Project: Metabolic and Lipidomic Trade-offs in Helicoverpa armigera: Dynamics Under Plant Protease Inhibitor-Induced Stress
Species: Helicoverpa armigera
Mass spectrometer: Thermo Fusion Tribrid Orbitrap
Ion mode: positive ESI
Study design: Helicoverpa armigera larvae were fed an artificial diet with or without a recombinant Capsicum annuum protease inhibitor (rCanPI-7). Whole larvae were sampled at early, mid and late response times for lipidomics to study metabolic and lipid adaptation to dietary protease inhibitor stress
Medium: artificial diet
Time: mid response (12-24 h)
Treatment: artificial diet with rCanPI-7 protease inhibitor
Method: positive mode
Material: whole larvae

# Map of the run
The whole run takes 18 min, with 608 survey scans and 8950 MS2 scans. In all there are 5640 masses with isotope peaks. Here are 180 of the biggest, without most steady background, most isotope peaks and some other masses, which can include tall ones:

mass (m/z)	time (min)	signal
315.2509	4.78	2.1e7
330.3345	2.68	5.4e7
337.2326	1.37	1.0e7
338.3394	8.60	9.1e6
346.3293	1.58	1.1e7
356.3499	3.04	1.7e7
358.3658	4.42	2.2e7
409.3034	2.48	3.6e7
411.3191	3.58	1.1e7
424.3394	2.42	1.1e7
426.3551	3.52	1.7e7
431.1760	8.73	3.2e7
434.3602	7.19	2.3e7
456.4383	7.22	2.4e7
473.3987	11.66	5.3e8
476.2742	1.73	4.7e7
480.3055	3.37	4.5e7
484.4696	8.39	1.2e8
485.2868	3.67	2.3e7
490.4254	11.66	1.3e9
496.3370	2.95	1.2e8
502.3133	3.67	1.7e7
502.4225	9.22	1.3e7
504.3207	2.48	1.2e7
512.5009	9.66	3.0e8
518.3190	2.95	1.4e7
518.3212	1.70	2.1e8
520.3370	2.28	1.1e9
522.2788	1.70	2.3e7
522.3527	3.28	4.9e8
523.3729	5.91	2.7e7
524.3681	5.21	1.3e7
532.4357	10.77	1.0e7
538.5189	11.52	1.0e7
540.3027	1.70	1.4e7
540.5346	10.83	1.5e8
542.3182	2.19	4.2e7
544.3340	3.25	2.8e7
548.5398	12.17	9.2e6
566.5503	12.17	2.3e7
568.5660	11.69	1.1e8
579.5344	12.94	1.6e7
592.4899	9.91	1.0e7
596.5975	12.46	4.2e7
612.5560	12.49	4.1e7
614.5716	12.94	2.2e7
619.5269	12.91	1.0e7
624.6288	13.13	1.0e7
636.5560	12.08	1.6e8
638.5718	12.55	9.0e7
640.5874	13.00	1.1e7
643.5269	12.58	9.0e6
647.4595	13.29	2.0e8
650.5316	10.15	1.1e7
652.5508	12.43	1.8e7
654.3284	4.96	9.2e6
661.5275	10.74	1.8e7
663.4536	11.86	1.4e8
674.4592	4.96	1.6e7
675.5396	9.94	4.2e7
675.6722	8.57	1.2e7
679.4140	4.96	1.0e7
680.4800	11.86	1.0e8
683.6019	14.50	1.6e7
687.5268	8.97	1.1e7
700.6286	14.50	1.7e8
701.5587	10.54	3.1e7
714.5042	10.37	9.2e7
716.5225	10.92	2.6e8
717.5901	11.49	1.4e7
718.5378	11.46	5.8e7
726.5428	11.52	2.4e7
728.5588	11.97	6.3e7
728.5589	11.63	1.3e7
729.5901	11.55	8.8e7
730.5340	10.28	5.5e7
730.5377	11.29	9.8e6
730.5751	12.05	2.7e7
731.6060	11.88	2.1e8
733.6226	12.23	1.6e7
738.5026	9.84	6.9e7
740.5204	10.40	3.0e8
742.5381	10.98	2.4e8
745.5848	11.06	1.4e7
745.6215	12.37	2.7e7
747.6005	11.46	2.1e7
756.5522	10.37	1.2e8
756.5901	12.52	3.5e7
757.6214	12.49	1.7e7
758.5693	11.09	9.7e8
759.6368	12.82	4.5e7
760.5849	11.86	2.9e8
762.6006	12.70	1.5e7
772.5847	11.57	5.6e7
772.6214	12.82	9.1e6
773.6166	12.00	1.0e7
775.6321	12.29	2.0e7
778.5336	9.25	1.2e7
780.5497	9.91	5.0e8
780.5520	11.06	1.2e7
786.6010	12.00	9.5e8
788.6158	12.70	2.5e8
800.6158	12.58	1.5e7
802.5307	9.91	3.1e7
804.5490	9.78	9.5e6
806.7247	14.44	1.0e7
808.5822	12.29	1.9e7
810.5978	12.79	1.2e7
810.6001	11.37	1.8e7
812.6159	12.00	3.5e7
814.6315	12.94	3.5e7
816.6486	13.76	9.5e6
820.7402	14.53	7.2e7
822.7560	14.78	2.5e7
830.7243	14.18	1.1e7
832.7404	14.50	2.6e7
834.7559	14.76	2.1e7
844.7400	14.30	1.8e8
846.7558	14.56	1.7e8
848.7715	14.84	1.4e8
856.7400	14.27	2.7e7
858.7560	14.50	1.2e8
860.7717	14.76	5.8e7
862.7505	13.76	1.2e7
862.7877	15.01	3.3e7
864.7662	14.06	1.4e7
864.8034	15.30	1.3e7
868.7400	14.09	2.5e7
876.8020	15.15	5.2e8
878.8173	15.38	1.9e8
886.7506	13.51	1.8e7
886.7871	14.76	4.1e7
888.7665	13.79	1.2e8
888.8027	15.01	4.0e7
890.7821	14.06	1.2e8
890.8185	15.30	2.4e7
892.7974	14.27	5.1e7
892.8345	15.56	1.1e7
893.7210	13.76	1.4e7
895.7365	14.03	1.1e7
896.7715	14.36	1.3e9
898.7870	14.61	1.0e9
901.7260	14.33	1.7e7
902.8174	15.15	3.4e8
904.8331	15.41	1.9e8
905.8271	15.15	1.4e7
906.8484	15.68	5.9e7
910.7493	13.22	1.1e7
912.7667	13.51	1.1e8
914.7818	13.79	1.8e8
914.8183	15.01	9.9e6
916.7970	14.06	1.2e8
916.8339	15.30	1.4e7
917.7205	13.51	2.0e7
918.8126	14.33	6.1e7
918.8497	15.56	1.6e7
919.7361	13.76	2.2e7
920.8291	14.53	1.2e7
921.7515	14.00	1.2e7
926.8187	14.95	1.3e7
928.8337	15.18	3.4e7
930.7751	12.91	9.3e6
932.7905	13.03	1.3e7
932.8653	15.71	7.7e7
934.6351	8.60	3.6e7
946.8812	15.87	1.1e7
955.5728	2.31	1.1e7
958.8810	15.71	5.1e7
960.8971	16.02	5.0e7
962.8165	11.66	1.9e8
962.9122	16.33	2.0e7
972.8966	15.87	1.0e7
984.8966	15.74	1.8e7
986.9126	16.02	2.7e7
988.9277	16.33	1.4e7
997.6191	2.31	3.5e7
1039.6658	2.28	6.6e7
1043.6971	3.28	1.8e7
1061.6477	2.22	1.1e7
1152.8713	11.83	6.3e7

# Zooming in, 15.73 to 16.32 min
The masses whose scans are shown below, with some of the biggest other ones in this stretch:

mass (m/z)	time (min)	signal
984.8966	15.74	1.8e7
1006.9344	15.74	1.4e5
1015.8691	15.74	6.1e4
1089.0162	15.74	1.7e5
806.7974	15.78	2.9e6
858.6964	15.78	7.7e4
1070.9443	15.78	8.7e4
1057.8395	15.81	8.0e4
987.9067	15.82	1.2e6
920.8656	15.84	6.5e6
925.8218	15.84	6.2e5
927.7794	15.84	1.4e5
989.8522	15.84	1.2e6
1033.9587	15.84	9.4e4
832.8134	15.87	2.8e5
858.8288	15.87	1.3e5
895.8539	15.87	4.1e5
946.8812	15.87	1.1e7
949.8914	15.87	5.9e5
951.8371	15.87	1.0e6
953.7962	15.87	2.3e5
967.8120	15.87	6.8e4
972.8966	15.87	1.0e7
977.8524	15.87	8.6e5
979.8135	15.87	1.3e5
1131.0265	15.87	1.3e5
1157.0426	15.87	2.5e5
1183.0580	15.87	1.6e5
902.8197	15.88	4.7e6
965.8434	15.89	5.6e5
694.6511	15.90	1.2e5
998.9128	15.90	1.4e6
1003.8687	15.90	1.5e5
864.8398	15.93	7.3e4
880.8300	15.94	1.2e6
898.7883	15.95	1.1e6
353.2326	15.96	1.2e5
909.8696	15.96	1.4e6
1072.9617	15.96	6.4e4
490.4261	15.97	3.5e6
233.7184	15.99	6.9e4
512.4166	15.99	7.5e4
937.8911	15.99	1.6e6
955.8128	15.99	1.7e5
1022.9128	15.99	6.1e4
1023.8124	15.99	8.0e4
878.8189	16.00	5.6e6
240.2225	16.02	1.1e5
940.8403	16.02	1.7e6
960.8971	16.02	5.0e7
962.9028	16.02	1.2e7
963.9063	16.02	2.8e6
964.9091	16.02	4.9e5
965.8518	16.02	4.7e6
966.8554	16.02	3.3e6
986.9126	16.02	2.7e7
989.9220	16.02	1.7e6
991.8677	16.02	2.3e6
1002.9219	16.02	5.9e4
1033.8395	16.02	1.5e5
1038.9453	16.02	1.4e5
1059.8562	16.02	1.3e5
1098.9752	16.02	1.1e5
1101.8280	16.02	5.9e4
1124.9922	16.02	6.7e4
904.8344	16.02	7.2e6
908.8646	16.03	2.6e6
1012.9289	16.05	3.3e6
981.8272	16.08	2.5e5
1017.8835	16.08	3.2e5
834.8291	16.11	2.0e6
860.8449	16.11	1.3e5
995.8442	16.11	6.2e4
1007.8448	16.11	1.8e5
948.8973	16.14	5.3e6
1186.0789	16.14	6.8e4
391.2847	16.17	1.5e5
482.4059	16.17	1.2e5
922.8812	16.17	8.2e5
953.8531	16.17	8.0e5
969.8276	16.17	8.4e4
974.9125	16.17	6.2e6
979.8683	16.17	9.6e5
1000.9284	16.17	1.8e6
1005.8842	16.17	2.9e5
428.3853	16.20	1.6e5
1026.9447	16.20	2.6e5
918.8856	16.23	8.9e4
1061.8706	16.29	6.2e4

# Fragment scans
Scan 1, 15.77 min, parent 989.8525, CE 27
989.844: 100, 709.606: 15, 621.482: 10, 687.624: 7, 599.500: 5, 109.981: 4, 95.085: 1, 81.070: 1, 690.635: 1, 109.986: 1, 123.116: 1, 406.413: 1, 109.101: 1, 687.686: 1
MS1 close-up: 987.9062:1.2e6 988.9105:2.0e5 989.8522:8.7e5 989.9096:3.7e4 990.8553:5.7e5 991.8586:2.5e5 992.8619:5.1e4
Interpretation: Likely formula C63H114O6 ([M+Na]+, ion C63H114NaO6+). Estimated probability 0.98. Likely class: Glycerolipids.
Fragment ions: m/z 989.844 C63H114NaO6+ (precursor); m/z 621.482 C39H66NaO4+; m/z 123.116 C9H15+; m/z 95.085 C7H11+; m/z 81.070 C6H9+

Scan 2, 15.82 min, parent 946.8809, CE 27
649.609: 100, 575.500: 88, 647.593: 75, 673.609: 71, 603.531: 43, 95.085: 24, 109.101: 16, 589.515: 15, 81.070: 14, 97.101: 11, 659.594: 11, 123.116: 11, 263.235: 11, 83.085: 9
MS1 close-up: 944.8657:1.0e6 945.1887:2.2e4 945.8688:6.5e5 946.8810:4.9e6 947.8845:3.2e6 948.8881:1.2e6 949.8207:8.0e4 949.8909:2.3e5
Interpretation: Likely formula C60H112O6 ([M+NH4]+, ion C60H116NO6+). Estimated probability 0.95. Likely class: Glycerolipids.
Fragment ions: m/z 673.609 C44H81O4+; m/z 659.594 C43H79O4+; m/z 649.609 C42H81O4+; m/z 647.593 C42H79O4+; m/z 603.531 C39H71O4+; m/z 589.515 C38H69O4+; m/z 575.500 C37H67O4+; m/z 263.235 C18H31O+; m/z 123.116 C9H15+; m/z 109.101 C8H13+; m/z 97.101 C7H13+; m/z 95.085 C7H11+; m/z 83.085 C6H11+; m/z 81.070 C6H9+

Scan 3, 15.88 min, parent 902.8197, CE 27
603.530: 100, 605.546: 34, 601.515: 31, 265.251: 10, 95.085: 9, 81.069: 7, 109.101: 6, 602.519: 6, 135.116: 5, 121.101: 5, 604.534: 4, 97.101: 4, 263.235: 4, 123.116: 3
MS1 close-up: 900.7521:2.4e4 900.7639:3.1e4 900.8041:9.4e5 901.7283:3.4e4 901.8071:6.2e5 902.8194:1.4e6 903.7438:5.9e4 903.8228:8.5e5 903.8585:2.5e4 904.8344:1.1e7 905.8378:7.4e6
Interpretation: Likely formula C57H104O6 ([M+NH4]+, ion C57H108NO6+). Estimated probability 0.99. Likely class: Glycerolipids.
Fragment ions: m/z 605.546 C39H73O4+; m/z 603.530 C39H71O4+; m/z 601.515 C39H69O4+; m/z 265.251 C18H33O+; m/z 135.116 C10H15+; m/z 121.101 C9H13+; m/z 109.101 C8H13+; m/z 97.101 C7H13+; m/z 95.085 C7H11+; m/z 81.069 C6H9+

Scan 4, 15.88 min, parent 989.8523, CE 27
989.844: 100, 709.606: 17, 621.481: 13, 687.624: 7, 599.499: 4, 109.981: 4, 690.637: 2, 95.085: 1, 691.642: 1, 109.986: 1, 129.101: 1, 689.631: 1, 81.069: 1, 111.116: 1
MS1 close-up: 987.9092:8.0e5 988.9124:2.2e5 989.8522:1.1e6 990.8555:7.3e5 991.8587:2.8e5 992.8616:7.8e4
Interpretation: Likely formula C63H114O6 ([M+Na]+, ion C63H114NaO6+). Estimated probability 0.96. Likely class: Glycerolipids.
Fragment ions: m/z 989.844 C63H114NaO6+ (precursor); m/z 691.642 C48H83O2+; m/z 621.481 C39H66NaO4+; m/z 111.116 C8H15+; m/z 95.085 C7H11+; m/z 81.069 C6H9+

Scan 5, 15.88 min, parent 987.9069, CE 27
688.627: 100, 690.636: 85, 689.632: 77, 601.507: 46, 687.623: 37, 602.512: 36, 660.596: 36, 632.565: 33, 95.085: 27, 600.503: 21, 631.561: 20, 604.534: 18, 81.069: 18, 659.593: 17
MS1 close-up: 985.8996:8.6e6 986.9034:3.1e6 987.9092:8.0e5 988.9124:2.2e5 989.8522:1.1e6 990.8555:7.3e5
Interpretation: Ion formula C62H119N2O6+; adduct and structure open. This ion alone may not settle the call. Estimated probability 0.97.
Fragment ions: m/z 690.636 C44H84NO4+; m/z 689.632 C40H85N2O6+; m/z 602.512 C38H68NO4+; m/z 601.507 C34H69N2O6+; m/z 95.085 C7H11+; m/z 81.069 C6H9+

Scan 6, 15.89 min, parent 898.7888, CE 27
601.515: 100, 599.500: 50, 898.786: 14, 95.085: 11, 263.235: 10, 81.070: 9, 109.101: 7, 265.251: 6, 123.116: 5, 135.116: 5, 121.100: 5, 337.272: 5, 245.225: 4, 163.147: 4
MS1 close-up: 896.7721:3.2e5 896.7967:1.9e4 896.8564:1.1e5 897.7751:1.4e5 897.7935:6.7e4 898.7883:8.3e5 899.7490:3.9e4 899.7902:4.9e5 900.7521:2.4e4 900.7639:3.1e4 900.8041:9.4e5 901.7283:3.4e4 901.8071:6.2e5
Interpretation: Likely formula C57H100O6 ([M+NH4]+, ion C57H104NO6+). Estimated probability 0.99.
Fragment ions: m/z 898.786 C57H104NO6+ (precursor); m/z 601.515 C39H69O4+; m/z 599.500 C39H67O4+; m/z 337.272 C21H37O3+; m/z 265.251 C18H33O+; m/z 263.235 C18H31O+; m/z 245.225 C18H29+; m/z 163.147 C12H19+; m/z 135.116 C10H15+; m/z 123.116 C9H15+; m/z 121.100 C9H13+; m/z 109.101 C8H13+; m/z 95.085 C7H11+; m/z 81.070 C6H9+

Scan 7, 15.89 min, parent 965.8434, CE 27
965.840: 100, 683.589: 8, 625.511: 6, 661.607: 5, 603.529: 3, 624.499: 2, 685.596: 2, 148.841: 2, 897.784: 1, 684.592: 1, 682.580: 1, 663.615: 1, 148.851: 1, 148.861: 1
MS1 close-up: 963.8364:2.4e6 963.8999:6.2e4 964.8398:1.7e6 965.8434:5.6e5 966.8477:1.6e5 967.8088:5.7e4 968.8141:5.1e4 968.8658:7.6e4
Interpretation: Best ion formula, uncertain: C61H114NaO6+.
Fragment ions: m/z 965.840 C61H114NaO6+ (precursor); m/z 897.784 C56H106NaO6+; m/z 625.511 C39H70NaO4+

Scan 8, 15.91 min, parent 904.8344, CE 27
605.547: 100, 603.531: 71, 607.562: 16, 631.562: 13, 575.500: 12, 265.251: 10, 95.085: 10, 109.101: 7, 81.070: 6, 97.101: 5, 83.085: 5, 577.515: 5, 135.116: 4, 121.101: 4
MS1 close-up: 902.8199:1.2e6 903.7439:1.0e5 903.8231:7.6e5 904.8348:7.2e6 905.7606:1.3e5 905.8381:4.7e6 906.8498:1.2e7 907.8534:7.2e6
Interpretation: Likely formula C57H106O6 ([M+NH4]+, ion C57H110NO6+). Estimated probability 0.97.
Fragment ions: m/z 631.562 C41H75O4+; m/z 607.562 C39H75O4+; m/z 605.547 C39H73O4+; m/z 603.531 C39H71O4+; m/z 577.515 C37H69O4+; m/z 575.500 C37H67O4+; m/z 265.251 C18H33O+; m/z 135.116 C10H15+; m/z 121.101 C9H13+; m/z 109.101 C8H13+; m/z 97.101 C7H13+; m/z 95.085 C7H11+; m/z 83.085 C6H11+; m/z 81.070 C6H9+

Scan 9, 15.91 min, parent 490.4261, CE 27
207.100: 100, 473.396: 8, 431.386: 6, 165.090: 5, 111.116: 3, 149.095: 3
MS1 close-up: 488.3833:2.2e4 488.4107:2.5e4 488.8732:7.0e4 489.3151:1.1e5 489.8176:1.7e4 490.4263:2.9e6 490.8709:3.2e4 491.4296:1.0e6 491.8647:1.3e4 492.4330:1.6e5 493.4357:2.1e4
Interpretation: [M+NH4]+ of C31H52O3: alpha-TOCHOPHERYL ACETATE, CC(=O)Oc1c(C)c(C)c2c(c1C)CCC(C)(CCCC(C)CCCC(C)CCCC(C)C)O2, or an isomer much like it. Estimated probability 1.00.
Fragment ions: m/z 473.396 C31H53O3+; m/z 431.386 C29H51O2+; m/z 207.100 C12H15O3+; m/z 165.090 C10H13O2+
Possible structures for C31H52O3 [M+NH4]+ (probability): alpha-TOCHOPHERYL ACETATE, CC(=O)Oc1c(C)c(C)c2c(c1C)CCC(C)(CCCC(C)CCCC(C)CCCC(C)C)O2, p=0.39; CCCCCCCCCCCCCCCCC1(C)CCc2c(C)c(OC(C)=O)c(C)c(C)c2O1, p=0.05; CC(=O)Oc1c(C)c(C)c2c(c1C)CCC(C)(CCCCC(C)CCCC(C)CCC(C)C)O2, p=0.04; CCC(C)CCCC(C)CCCC(C)CCC1(C)CCc2c(C)c(OC(C)=O)c(C)c(C)c2O1, p=0.03; CCC(CCCC(C)CCCC(C)C)CCC1(C)CCc2c(C)c(OC(C)=O)c(C)c(C)c2O1, p=0.03; none of these, p=0.46

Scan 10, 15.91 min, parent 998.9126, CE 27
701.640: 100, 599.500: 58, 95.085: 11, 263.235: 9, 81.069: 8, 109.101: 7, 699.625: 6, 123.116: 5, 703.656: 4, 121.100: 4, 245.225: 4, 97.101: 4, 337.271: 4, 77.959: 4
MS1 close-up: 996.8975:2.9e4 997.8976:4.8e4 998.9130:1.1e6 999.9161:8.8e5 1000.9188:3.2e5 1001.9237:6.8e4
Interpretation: Best ion formula, uncertain: C64H120NO6+.
Fragment ions: m/z 703.656 C46H87O4+; m/z 701.640 C46H85O4+; m/z 699.625 C46H83O4+; m/z 599.500 C39H67O4+; m/z 263.235 C18H31O+; m/z 245.225 C18H29+; m/z 123.116 C9H15+; m/z 121.100 C9H13+; m/z 109.101 C8H13+; m/z 95.085 C7H11+; m/z 81.069 C6H9+

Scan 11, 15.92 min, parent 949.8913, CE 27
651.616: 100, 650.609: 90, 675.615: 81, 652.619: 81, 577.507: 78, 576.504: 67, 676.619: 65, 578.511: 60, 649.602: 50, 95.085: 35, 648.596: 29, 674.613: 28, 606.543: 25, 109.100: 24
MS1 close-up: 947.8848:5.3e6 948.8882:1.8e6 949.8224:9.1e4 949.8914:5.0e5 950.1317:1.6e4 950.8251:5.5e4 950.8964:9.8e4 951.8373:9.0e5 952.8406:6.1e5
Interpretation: Ion formula C59H117N2O6+; adduct and structure open. This ion alone may not settle the call. Estimated probability 0.98.
Fragment ions: m/z 676.619 C43H82NO4+; m/z 675.615 C39H83N2O6+; m/z 652.619 C41H82NO4+; m/z 650.609 C41H80NO4+; m/z 649.602 C42H81O4+; m/z 648.596 C41H78NO4+; m/z 606.543 C38H72NO4+; m/z 578.511 C36H68NO4+; m/z 577.507 C32H69N2O6+; m/z 109.100 C8H13+; m/z 95.085 C7H11+

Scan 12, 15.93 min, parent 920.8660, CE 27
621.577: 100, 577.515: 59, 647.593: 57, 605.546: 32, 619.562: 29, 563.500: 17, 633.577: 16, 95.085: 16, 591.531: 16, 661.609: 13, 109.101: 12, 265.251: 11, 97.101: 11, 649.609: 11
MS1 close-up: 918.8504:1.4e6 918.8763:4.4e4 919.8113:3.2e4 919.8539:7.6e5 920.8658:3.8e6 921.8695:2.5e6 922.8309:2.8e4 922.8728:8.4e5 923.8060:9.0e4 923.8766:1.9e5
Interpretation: Best ion formula, uncertain: C58H114NO6+.
Fragment ions: m/z 661.609 C43H81O4+; m/z 649.609 C42H81O4+; m/z 647.593 C42H79O4+; m/z 633.577 C41H77O4+; m/z 621.577 C40H77O4+; m/z 619.562 C40H75O4+; m/z 605.546 C39H73O4+; m/z 591.531 C38H71O4+; m/z 577.515 C37H69O4+; m/z 563.500 C36H67O4+; m/z 265.251 C18H33O+; m/z 109.101 C8H13+; m/z 97.101 C7H13+; m/z 95.085 C7H11+

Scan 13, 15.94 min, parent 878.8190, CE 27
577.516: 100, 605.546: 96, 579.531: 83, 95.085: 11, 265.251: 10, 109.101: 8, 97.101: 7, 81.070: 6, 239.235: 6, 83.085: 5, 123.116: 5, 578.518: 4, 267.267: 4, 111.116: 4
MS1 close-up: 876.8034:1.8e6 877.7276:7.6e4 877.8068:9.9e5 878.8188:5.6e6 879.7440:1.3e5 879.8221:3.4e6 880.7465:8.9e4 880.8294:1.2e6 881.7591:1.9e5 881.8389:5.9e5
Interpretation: Likely formula C55H104O6 ([M+NH4]+, ion C55H108NO6+). Estimated probability 0.99.
Fragment ions: m/z 605.546 C39H73O4+; m/z 579.531 C37H71O4+; m/z 577.516 C37H69O4+; m/z 265.251 C18H33O+; m/z 239.235 C16H31O+; m/z 123.116 C9H15+; m/z 109.101 C8H13+; m/z 97.101 C7H13+; m/z 95.085 C7H11+; m/z 83.085 C6H11+; m/z 81.070 C6H9+

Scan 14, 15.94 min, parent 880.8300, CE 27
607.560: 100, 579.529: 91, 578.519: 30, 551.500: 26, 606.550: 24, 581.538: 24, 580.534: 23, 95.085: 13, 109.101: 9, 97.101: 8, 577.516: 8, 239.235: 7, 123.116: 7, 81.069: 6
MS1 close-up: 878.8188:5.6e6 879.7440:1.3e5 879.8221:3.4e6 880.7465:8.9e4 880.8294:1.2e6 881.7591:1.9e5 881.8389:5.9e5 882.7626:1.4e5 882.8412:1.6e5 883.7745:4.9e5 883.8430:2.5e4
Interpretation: Best ion formula, uncertain: C55H108NO6+. What was isolated is the M+2 isotope of that ion. Estimated probability 0.57.

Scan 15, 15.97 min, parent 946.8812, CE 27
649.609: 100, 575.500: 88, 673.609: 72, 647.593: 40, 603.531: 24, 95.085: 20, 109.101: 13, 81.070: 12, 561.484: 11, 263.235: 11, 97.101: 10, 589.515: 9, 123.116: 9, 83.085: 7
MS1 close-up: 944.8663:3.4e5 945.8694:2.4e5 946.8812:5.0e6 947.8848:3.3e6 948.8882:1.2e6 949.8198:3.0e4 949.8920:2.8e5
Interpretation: Likely formula C60H112O6 ([M+NH4]+, ion C60H116NO6+). Estimated probability 0.96. Likely class: Glycerolipids.
Fragment ions: m/z 673.609 C44H81O4+; m/z 649.609 C42H81O4+; m/z 647.593 C42H79O4+; m/z 603.531 C39H71O4+; m/z 589.515 C38H69O4+; m/z 575.500 C37H67O4+; m/z 561.484 C36H65O4+; m/z 263.235 C18H31O+; m/z 123.116 C9H15+; m/z 109.101 C8H13+; m/z 97.101 C7H13+; m/z 95.085 C7H11+; m/z 83.085 C6H11+; m/z 81.070 C6H9+

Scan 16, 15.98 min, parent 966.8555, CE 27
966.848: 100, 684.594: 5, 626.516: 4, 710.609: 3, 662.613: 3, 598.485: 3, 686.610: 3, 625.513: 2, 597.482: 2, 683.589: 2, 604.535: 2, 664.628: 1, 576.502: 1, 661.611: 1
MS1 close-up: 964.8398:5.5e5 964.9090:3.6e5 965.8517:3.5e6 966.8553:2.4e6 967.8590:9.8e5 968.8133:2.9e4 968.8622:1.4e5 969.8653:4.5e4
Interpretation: Best ion formula, uncertain: C60H113NNaO6+. This ion alone may not settle the call. Estimated probability 0.86.
Fragment ions: m/z 966.848 C60H113NNaO6+ (precursor); m/z 710.609 C44H81NNaO4+; m/z 662.613 C44H81NNaO+; m/z 625.513 C39H70NaO4+; m/z 604.535 C40H71NNaO+; m/z 597.482 C37H66NaO4+

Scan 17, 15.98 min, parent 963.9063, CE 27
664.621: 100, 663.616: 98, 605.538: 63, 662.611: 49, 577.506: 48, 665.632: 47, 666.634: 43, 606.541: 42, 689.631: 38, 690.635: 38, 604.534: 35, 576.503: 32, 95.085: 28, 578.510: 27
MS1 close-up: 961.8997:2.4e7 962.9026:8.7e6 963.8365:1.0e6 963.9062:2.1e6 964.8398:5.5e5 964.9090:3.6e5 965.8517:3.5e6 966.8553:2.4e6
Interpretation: Ion formula C60H119N2O6+; adduct and structure open. This ion alone may not settle the call. Estimated probability 0.92.
Fragment ions: m/z 690.635 C44H84NO4+; m/z 689.631 C40H85N2O6+; m/z 666.634 C42H84NO4+; m/z 664.621 C42H82NO4+; m/z 662.611 C42H80NO4+; m/z 606.541 C38H72NO4+; m/z 605.538 C34H73N2O6+; m/z 578.510 C36H68NO4+; m/z 577.506 C32H69N2O6+; m/z 95.085 C7H11+

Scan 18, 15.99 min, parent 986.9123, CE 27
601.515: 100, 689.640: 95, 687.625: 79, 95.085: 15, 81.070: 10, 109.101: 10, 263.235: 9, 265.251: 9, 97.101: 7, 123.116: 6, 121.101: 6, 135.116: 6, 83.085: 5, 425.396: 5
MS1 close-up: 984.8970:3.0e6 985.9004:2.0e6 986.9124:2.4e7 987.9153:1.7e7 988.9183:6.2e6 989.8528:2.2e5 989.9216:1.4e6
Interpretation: Best ion formula, uncertain: C63H120NO6+.
Fragment ions: m/z 689.640 C45H85O4+; m/z 687.625 C45H83O4+; m/z 601.515 C39H69O4+; m/z 425.396 C27H53O3+; m/z 265.251 C18H33O+; m/z 263.235 C18H31O+; m/z 135.116 C10H15+; m/z 123.116 C9H15+; m/z 121.101 C9H13+; m/z 109.101 C8H13+; m/z 97.101 C7H13+; m/z 95.085 C7H11+; m/z 83.085 C6H11+; m/z 81.070 C6H9+

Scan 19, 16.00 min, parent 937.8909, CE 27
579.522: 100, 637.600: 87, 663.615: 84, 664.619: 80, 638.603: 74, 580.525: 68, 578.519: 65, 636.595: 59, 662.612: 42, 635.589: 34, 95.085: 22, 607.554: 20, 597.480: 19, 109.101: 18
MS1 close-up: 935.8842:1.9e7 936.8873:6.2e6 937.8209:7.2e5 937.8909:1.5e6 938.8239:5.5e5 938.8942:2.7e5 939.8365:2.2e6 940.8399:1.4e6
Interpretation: Ion formula C58H117N2O6+; adduct and structure open. This ion alone may not settle the call. Estimated probability 0.97.
Fragment ions: m/z 664.619 C42H82NO4+; m/z 638.603 C40H80NO4+; m/z 636.595 C40H78NO4+; m/z 635.589 C41H79O4+; m/z 580.525 C36H70NO4+; m/z 109.101 C8H13+; m/z 95.085 C7H11+

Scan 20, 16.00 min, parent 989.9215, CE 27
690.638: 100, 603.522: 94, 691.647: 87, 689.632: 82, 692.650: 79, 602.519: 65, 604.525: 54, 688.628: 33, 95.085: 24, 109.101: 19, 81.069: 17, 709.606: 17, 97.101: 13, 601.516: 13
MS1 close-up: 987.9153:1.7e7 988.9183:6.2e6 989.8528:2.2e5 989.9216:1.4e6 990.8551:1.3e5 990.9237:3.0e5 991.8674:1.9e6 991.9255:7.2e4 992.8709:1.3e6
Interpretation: Ion formula C62H121N2O6+; adduct and structure open. This ion alone may not settle the call. Estimated probability 0.97.
Fragment ions: m/z 709.606 C42H81N2O6+; m/z 692.650 C44H86NO4+; m/z 690.638 C44H84NO4+; m/z 689.632 C40H85N2O6+; m/z 604.525 C38H70NO4+; m/z 603.522 C34H71N2O6+; m/z 601.516 C34H69N2O6+; m/z 109.101 C8H13+; m/z 97.101 C7H13+; m/z 95.085 C7H11+; m/z 81.069 C6H9+

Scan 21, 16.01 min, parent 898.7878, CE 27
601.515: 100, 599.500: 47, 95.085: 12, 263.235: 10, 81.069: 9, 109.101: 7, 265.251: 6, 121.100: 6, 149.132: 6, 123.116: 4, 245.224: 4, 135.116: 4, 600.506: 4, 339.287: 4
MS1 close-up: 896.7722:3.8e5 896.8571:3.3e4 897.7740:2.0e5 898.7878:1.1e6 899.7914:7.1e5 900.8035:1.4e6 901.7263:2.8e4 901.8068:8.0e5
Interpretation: Likely formula C57H100O6 ([M+NH4]+, ion C57H104NO6+). Estimated probability 0.99. Likely class: Glycerolipids.
Fragment ions: m/z 601.515 C39H69O4+; m/z 599.500 C39H67O4+; m/z 265.251 C18H33O+; m/z 263.235 C18H31O+; m/z 245.224 C18H29+; m/z 149.132 C11H17+; m/z 135.116 C10H15+; m/z 123.116 C9H15+; m/z 121.100 C9H13+; m/z 109.101 C8H13+; m/z 95.085 C7H11+; m/z 81.069 C6H9+

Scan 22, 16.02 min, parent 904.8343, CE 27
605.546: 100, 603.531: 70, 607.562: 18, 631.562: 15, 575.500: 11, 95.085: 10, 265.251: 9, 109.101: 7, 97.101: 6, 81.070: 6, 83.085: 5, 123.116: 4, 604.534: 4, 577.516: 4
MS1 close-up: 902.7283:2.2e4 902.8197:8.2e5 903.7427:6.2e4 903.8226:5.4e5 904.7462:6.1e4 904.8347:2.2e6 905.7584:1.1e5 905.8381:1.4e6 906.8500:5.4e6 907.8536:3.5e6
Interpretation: Likely formula C57H106O6 ([M+NH4]+, ion C57H110NO6+). Estimated probability 0.96. Likely class: Glycerolipids.
Fragment ions: m/z 631.562 C41H75O4+; m/z 607.562 C39H75O4+; m/z 605.546 C39H73O4+; m/z 603.531 C39H71O4+; m/z 575.500 C37H67O4+; m/z 265.251 C18H33O+; m/z 123.116 C9H15+; m/z 109.101 C8H13+; m/z 97.101 C7H13+; m/z 95.085 C7H11+; m/z 83.085 C6H11+; m/z 81.070 C6H9+

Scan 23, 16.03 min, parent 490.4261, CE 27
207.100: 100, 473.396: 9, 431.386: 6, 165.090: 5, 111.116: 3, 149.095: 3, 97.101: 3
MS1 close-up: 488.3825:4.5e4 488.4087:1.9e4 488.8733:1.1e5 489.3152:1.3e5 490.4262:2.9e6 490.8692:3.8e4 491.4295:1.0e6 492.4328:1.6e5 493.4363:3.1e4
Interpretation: [M+NH4]+ of C31H52O3: alpha-TOCHOPHERYL ACETATE, CC(=O)Oc1c(C)c(C)c2c(c1C)CCC(C)(CCCC(C)CCCC(C)CCCC(C)C)O2, or an isomer much like it. Estimated probability 1.00. Likely class: Prenol lipids.
Fragment ions: m/z 473.396 C31H53O3+; m/z 431.386 C29H51O2+; m/z 207.100 C12H15O3+; m/z 165.090 C10H13O2+
Possible structures for C31H52O3 [M+NH4]+ (probability): alpha-TOCHOPHERYL ACETATE, CC(=O)Oc1c(C)c(C)c2c(c1C)CCC(C)(CCCC(C)CCCC(C)CCCC(C)C)O2, p=0.39; CCCCCCCCCCCCCCCCC1(C)CCc2c(C)c(OC(C)=O)c(C)c(C)c2O1, p=0.05; CC(=O)Oc1c(C)c(C)c2c(c1C)CCC(C)(CCCCC(C)CCCC(C)CCC(C)C)O2, p=0.04; CCC(C)CCCC(C)CCCC(C)CCC1(C)CCc2c(C)c(OC(C)=O)c(C)c(C)c2O1, p=0.03; CCC(CCCC(C)CCCC(C)C)CCC1(C)CCc2c(C)c(OC(C)=O)c(C)c(C)c2O1, p=0.03; none of these, p=0.46

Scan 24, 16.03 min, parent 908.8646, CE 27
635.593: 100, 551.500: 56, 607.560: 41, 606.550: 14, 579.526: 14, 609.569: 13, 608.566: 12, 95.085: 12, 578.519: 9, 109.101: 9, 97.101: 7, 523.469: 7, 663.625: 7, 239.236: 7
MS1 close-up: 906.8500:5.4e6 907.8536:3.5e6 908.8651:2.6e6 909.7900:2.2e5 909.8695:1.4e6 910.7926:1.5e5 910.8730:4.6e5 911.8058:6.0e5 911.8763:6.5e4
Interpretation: Best ion formula, uncertain: C57H114NO6+.
Fragment ions: m/z 663.625 C43H83O4+; m/z 635.593 C41H79O4+; m/z 607.560 C39H75O4+; m/z 579.526 C37H71O4+; m/z 551.500 C35H67O4+; m/z 523.469 C33H63O4+; m/z 239.236 C16H31O+; m/z 109.101 C8H13+; m/z 97.101 C7H13+; m/z 95.085 C7H11+

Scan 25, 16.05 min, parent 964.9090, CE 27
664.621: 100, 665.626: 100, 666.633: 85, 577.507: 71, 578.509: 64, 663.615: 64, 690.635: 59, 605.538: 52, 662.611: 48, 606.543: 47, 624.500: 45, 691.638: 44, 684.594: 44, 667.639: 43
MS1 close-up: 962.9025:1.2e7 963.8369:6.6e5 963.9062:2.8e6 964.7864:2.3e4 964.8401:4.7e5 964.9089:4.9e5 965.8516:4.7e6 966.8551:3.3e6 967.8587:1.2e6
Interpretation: Best ion formula, uncertain: C61H120NO6+. What was isolated is the M+2 isotope of that ion. Estimated probability 0.70. The spectrum may be mixed.

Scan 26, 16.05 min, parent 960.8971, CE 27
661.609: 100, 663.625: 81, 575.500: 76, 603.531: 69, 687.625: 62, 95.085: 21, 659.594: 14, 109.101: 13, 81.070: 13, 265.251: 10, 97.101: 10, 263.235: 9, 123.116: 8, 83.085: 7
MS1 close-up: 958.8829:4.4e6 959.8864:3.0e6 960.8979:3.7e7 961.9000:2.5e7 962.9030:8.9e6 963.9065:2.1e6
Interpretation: Best ion formula, uncertain: C61H118NO6+.
Fragment ions: m/z 687.625 C45H83O4+; m/z 663.625 C43H83O4+; m/z 661.609 C43H81O4+; m/z 659.594 C43H79O4+; m/z 603.531 C39H71O4+; m/z 575.500 C37H67O4+; m/z 265.251 C18H33O+; m/z 263.235 C18H31O+; m/z 123.116 C9H15+; m/z 109.101 C8H13+; m/z 97.101 C7H13+; m/z 95.085 C7H11+; m/z 83.085 C6H11+; m/z 81.070 C6H9+

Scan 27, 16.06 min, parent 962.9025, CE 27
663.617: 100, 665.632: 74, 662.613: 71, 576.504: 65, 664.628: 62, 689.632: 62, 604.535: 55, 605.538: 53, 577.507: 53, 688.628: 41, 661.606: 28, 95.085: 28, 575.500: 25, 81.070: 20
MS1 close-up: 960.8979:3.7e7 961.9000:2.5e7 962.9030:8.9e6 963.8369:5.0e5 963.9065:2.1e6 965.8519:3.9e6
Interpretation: Best ion formula, uncertain: C61H120NO6+. A better scan would help confirm this. Estimated probability 0.74.
Fragment ions: m/z 664.628 C42H82NO4+; m/z 661.606 C43H81O4+; m/z 95.085 C7H11+; m/z 81.070 C6H9+

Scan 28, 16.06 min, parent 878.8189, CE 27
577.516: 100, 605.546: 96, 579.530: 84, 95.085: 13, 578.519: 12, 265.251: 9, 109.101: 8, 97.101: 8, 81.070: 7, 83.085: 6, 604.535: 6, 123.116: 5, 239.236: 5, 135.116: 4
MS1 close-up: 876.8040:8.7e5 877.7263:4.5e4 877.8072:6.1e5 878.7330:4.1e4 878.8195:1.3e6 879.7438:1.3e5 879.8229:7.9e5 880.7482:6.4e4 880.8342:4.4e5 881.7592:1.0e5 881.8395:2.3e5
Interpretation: Likely formula C55H104O6 ([M+NH4]+, ion C55H108NO6+). Estimated probability 0.99.
Fragment ions: m/z 605.546 C39H73O4+; m/z 579.530 C37H71O4+; m/z 577.516 C37H69O4+; m/z 265.251 C18H33O+; m/z 239.236 C16H31O+; m/z 123.116 C9H15+; m/z 109.101 C8H13+; m/z 97.101 C7H13+; m/z 95.085 C7H11+; m/z 83.085 C6H11+; m/z 81.070 C6H9+

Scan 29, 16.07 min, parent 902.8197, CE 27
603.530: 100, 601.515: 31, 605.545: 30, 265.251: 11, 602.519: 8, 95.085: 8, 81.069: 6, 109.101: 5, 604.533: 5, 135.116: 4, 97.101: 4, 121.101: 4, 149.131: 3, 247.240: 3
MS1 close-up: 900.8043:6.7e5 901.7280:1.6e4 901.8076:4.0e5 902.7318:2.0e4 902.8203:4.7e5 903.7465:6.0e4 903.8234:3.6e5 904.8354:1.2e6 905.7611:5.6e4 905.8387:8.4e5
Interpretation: Likely formula C57H104O6 ([M+NH4]+, ion C57H108NO6+). Estimated probability 0.99. Likely class: Glycerolipids.
Fragment ions: m/z 605.545 C39H73O4+; m/z 603.530 C39H71O4+; m/z 601.515 C39H69O4+; m/z 265.251 C18H33O+; m/z 135.116 C10H15+; m/z 121.101 C9H13+; m/z 109.101 C8H13+; m/z 97.101 C7H13+; m/z 95.085 C7H11+; m/z 81.069 C6H9+

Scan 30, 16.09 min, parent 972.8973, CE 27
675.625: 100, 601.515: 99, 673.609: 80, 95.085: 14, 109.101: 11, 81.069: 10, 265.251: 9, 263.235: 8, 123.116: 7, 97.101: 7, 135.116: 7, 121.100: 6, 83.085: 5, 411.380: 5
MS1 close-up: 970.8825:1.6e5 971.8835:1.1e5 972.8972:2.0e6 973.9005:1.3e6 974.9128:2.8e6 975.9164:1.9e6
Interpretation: Likely formula C62H114O6 ([M+NH4]+, ion C62H118NO6+). Estimated probability 0.99. Likely class: Glycerolipids.
Fragment ions: m/z 675.625 C44H83O4+; m/z 673.609 C44H81O4+; m/z 601.515 C39H69O4+; m/z 411.380 C26H51O3+; m/z 265.251 C18H33O+; m/z 263.235 C18H31O+; m/z 135.116 C10H15+; m/z 123.116 C9H15+; m/z 121.100 C9H13+; m/z 109.101 C8H13+; m/z 97.101 C7H13+; m/z 95.085 C7H11+; m/z 83.085 C6H11+; m/z 81.069 C6H9+

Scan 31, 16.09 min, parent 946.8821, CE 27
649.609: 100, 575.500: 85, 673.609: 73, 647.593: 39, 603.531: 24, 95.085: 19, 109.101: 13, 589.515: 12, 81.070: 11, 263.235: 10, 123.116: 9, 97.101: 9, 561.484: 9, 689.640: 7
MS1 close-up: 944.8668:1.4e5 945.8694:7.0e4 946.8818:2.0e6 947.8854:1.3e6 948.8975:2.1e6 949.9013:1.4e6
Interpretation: Likely formula C60H112O6 ([M+NH4]+, ion C60H116NO6+). Estimated probability 0.96. Likely class: Glycerolipids.
Fragment ions: m/z 689.640 C45H85O4+; m/z 673.609 C44H81O4+; m/z 649.609 C42H81O4+; m/z 647.593 C42H79O4+; m/z 603.531 C39H71O4+; m/z 589.515 C38H69O4+; m/z 575.500 C37H67O4+; m/z 561.484 C36H65O4+; m/z 263.235 C18H31O+; m/z 123.116 C9H15+; m/z 109.101 C8H13+; m/z 97.101 C7H13+; m/z 95.085 C7H11+; m/z 81.070 C6H9+

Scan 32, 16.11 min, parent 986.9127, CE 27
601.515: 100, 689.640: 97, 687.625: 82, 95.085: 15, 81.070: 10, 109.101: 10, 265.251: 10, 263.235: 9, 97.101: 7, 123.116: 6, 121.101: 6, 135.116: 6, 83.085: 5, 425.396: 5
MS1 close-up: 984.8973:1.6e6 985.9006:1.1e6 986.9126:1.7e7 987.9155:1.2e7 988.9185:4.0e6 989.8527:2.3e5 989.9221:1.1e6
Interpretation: Best ion formula, uncertain: C63H120NO6+.
Fragment ions: m/z 689.640 C45H85O4+; m/z 687.625 C45H83O4+; m/z 601.515 C39H69O4+; m/z 425.396 C27H53O3+; m/z 265.251 C18H33O+; m/z 263.235 C18H31O+; m/z 135.116 C10H15+; m/z 123.116 C9H15+; m/z 121.101 C9H13+; m/z 109.101 C8H13+; m/z 97.101 C7H13+; m/z 95.085 C7H11+; m/z 83.085 C6H11+; m/z 81.070 C6H9+

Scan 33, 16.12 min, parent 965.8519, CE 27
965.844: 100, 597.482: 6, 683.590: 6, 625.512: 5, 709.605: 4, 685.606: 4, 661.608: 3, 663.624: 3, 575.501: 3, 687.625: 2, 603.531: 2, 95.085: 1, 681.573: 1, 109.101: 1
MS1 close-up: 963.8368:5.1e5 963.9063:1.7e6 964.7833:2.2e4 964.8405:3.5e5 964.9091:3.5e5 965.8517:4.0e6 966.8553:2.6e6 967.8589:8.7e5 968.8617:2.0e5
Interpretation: Elutes with scan 26, and the two masses fit one molecule, C61H114O6, as [M+NH4]+ there and [M+Na]+ here. So this ion is probably C61H114NaO6+.
Fragment ions: m/z 965.844 C61H114NaO6+ (precursor); m/z 709.605 C45H82NaO4+; m/z 681.573 C43H78NaO4+; m/z 625.512 C39H70NaO4+; m/z 597.482 C37H66NaO4+; m/z 109.101 C8H13+; m/z 95.085 C7H11+

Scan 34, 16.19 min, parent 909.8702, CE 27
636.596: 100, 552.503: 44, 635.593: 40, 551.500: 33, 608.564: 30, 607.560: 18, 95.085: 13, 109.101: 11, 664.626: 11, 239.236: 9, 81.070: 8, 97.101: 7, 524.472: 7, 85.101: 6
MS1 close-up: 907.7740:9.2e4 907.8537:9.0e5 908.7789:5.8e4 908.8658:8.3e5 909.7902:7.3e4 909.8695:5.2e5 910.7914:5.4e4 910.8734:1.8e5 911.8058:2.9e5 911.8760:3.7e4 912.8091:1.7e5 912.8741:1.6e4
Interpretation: Ion formula C57H114NO6+; adduct and structure open. Estimated probability 0.93. Likely class: Glycerolipids. What was isolated is the M+1 isotope of that ion.

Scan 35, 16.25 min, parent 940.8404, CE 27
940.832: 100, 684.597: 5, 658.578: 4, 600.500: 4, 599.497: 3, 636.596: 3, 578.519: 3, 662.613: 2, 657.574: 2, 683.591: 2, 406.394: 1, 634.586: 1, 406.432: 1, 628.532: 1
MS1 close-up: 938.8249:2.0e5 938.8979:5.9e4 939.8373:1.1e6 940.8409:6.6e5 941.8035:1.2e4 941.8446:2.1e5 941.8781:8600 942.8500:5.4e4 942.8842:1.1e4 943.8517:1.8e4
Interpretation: Best ion formula, uncertain: C59H112NaO6+.

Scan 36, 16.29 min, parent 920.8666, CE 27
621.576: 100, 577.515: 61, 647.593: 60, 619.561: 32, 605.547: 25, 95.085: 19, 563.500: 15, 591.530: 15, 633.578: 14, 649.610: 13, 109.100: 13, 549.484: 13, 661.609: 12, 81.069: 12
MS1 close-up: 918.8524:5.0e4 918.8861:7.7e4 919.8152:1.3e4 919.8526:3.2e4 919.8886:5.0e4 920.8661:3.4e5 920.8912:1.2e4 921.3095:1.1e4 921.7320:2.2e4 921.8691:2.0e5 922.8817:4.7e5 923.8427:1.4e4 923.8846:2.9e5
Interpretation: Best ion formula, uncertain: C58H114NO6+.
Fragment ions: m/z 661.609 C43H81O4+; m/z 649.610 C42H81O4+; m/z 647.593 C42H79O4+; m/z 633.578 C41H77O4+; m/z 621.576 C40H77O4+; m/z 619.561 C40H75O4+; m/z 605.547 C39H73O4+; m/z 591.530 C38H71O4+; m/z 577.515 C37H69O4+; m/z 563.500 C36H67O4+; m/z 549.484 C35H65O4+; m/z 109.100 C8H13+; m/z 95.085 C7H11+; m/z 81.069 C6H9+

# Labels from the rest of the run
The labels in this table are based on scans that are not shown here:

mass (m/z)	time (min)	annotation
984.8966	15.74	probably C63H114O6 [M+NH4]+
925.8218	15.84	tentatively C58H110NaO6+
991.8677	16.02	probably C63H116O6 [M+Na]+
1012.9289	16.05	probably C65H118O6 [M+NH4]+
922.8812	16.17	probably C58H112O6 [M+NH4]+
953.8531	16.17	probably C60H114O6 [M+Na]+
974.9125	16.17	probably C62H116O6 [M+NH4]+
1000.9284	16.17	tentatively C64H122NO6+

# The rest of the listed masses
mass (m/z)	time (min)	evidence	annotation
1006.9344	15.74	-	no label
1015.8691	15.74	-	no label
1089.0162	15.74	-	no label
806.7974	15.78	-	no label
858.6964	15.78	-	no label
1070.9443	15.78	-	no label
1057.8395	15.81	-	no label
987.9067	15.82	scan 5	probably C62H119N2O6+
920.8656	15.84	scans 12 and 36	tentatively C58H114NO6+
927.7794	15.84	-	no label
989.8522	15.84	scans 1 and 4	probably C63H114O6 [M+Na]+
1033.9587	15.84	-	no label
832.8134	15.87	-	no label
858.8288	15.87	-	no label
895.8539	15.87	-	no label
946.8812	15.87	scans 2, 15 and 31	probably C60H112O6 [M+NH4]+
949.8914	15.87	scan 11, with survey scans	probably an isotope peak of 946.8812, and not the ion that its scan alone suggests
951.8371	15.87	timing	probably [M+Na]+ of the molecule that gives 946.8812 (C60H112O6)
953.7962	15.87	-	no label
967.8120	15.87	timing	probably [M+K]+ of the molecule that gives 946.8812 (C60H112O6)
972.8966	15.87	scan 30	probably C62H114O6 [M+NH4]+
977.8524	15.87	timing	probably [M+Na]+ of the molecule that gives 972.8966 (C62H114O6)
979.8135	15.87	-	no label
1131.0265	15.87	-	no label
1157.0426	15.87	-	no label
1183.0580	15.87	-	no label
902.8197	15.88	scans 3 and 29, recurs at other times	probably C57H104O6 [M+NH4]+ (perhaps background, or a peak's tail)
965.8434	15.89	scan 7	tentatively C61H114NaO6+
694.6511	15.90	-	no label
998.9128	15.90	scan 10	tentatively C64H120NO6+
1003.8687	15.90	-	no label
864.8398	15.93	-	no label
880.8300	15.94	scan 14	perhaps an isotope peak of C55H108NO6+
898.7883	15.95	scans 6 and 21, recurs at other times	probably C57H100O6 [M+NH4]+ (perhaps background, or a peak's tail)
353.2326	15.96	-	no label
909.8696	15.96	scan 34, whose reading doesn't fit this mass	no label
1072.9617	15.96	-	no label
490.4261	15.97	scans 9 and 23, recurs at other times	alpha-TOCHOPHERYL ACETATE or an isomer, C31H52O3 [M+NH4]+ (perhaps background, or a peak's tail)
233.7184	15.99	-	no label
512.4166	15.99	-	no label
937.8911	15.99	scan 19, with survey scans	probably an isotope peak of 934.8810, and not the ion that its scan alone suggests
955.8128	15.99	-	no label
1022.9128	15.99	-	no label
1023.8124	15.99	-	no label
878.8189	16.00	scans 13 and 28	probably C55H104O6 [M+NH4]+
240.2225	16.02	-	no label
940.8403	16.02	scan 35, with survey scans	probably an isotope peak of 939.8365
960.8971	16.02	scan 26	tentatively C61H118NO6+, which with 965.8518 and 981.8272 fits [M+NH4]+ of C61H114O6
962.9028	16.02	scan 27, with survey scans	probably an isotope peak of 960.8971, and not the ion that its scan alone suggests
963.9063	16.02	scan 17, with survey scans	probably an isotope peak of 960.8971, and not the ion that its scan alone suggests
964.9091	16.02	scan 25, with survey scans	probably an isotope peak of 960.8971
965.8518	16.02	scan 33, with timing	probably [M+Na]+ of the molecule that gives 960.8971 (tentatively C61H114O6)
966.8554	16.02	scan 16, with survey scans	probably an isotope peak of 965.8518, and not the ion that its scan alone suggests
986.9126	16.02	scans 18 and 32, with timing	probably [M+NH4]+ of the molecule that gives 991.8677 (C63H116O6)
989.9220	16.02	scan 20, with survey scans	probably an isotope peak of 986.9126, and not the ion that its scan alone suggests
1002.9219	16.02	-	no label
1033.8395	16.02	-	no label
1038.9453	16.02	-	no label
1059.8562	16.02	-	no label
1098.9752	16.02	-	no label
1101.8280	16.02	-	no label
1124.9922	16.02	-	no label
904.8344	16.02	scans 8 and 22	probably C57H106O6 [M+NH4]+
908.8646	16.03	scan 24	tentatively C57H114NO6+
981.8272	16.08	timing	probably [M+K]+ of the molecule that gives 960.8971 (tentatively C61H114O6)
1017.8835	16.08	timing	probably [M+Na]+ of the molecule that gives 1012.9289 (C65H118O6)
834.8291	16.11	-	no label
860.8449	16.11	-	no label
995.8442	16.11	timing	probably [M+K]+ of the molecule that gives 974.9125 (C62H116O6)
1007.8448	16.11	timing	probably [M+K]+ of the molecule that gives 991.8677 (C63H116O6)
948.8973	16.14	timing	probably [M+NH4]+ of the molecule that gives 953.8531 (C60H114O6)
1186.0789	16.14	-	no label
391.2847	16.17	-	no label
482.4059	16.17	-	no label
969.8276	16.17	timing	probably [M+K]+ of the molecule that gives 953.8531 (C60H114O6)
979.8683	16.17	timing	probably [M+Na]+ of the molecule that gives 974.9125 (C62H116O6)
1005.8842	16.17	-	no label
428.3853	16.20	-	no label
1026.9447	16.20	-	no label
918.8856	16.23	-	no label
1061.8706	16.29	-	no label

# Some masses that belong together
- At 15.87 min, 3 masses probably come from one molecule, C60H112O6: 946.8812 [M+NH4]+, 951.8371 [M+Na]+ and 967.8120 [M+K]+.
- At 15.87 min, 2 masses probably come from one molecule, C62H114O6: 972.8966 [M+NH4]+ and 977.8524 [M+Na]+.
- At 16.02 min, 3 masses probably come from one molecule, C63H116O6: 991.8677 [M+Na]+, 986.9126 [M+NH4]+ and 1007.8448 [M+K]+.
- At 16.02 min, 3 masses probably come from one molecule, C61H114O6: 960.8971 [M+NH4]+, 965.8518 [M+Na]+ and 981.8272 [M+K]+.
- At 16.05 min, 2 masses probably come from one molecule, C65H118O6: 1012.9289 [M+NH4]+ and 1017.8835 [M+Na]+.
- At 16.17 min, 3 masses probably come from one molecule, C62H116O6: 974.9125 [M+NH4]+, 979.8683 [M+Na]+ and 995.8442 [M+K]+.
- At 16.17 min, 3 masses probably come from one molecule, C60H114O6: 953.8531 [M+Na]+, 948.8973 [M+NH4]+ and 969.8276 [M+K]+.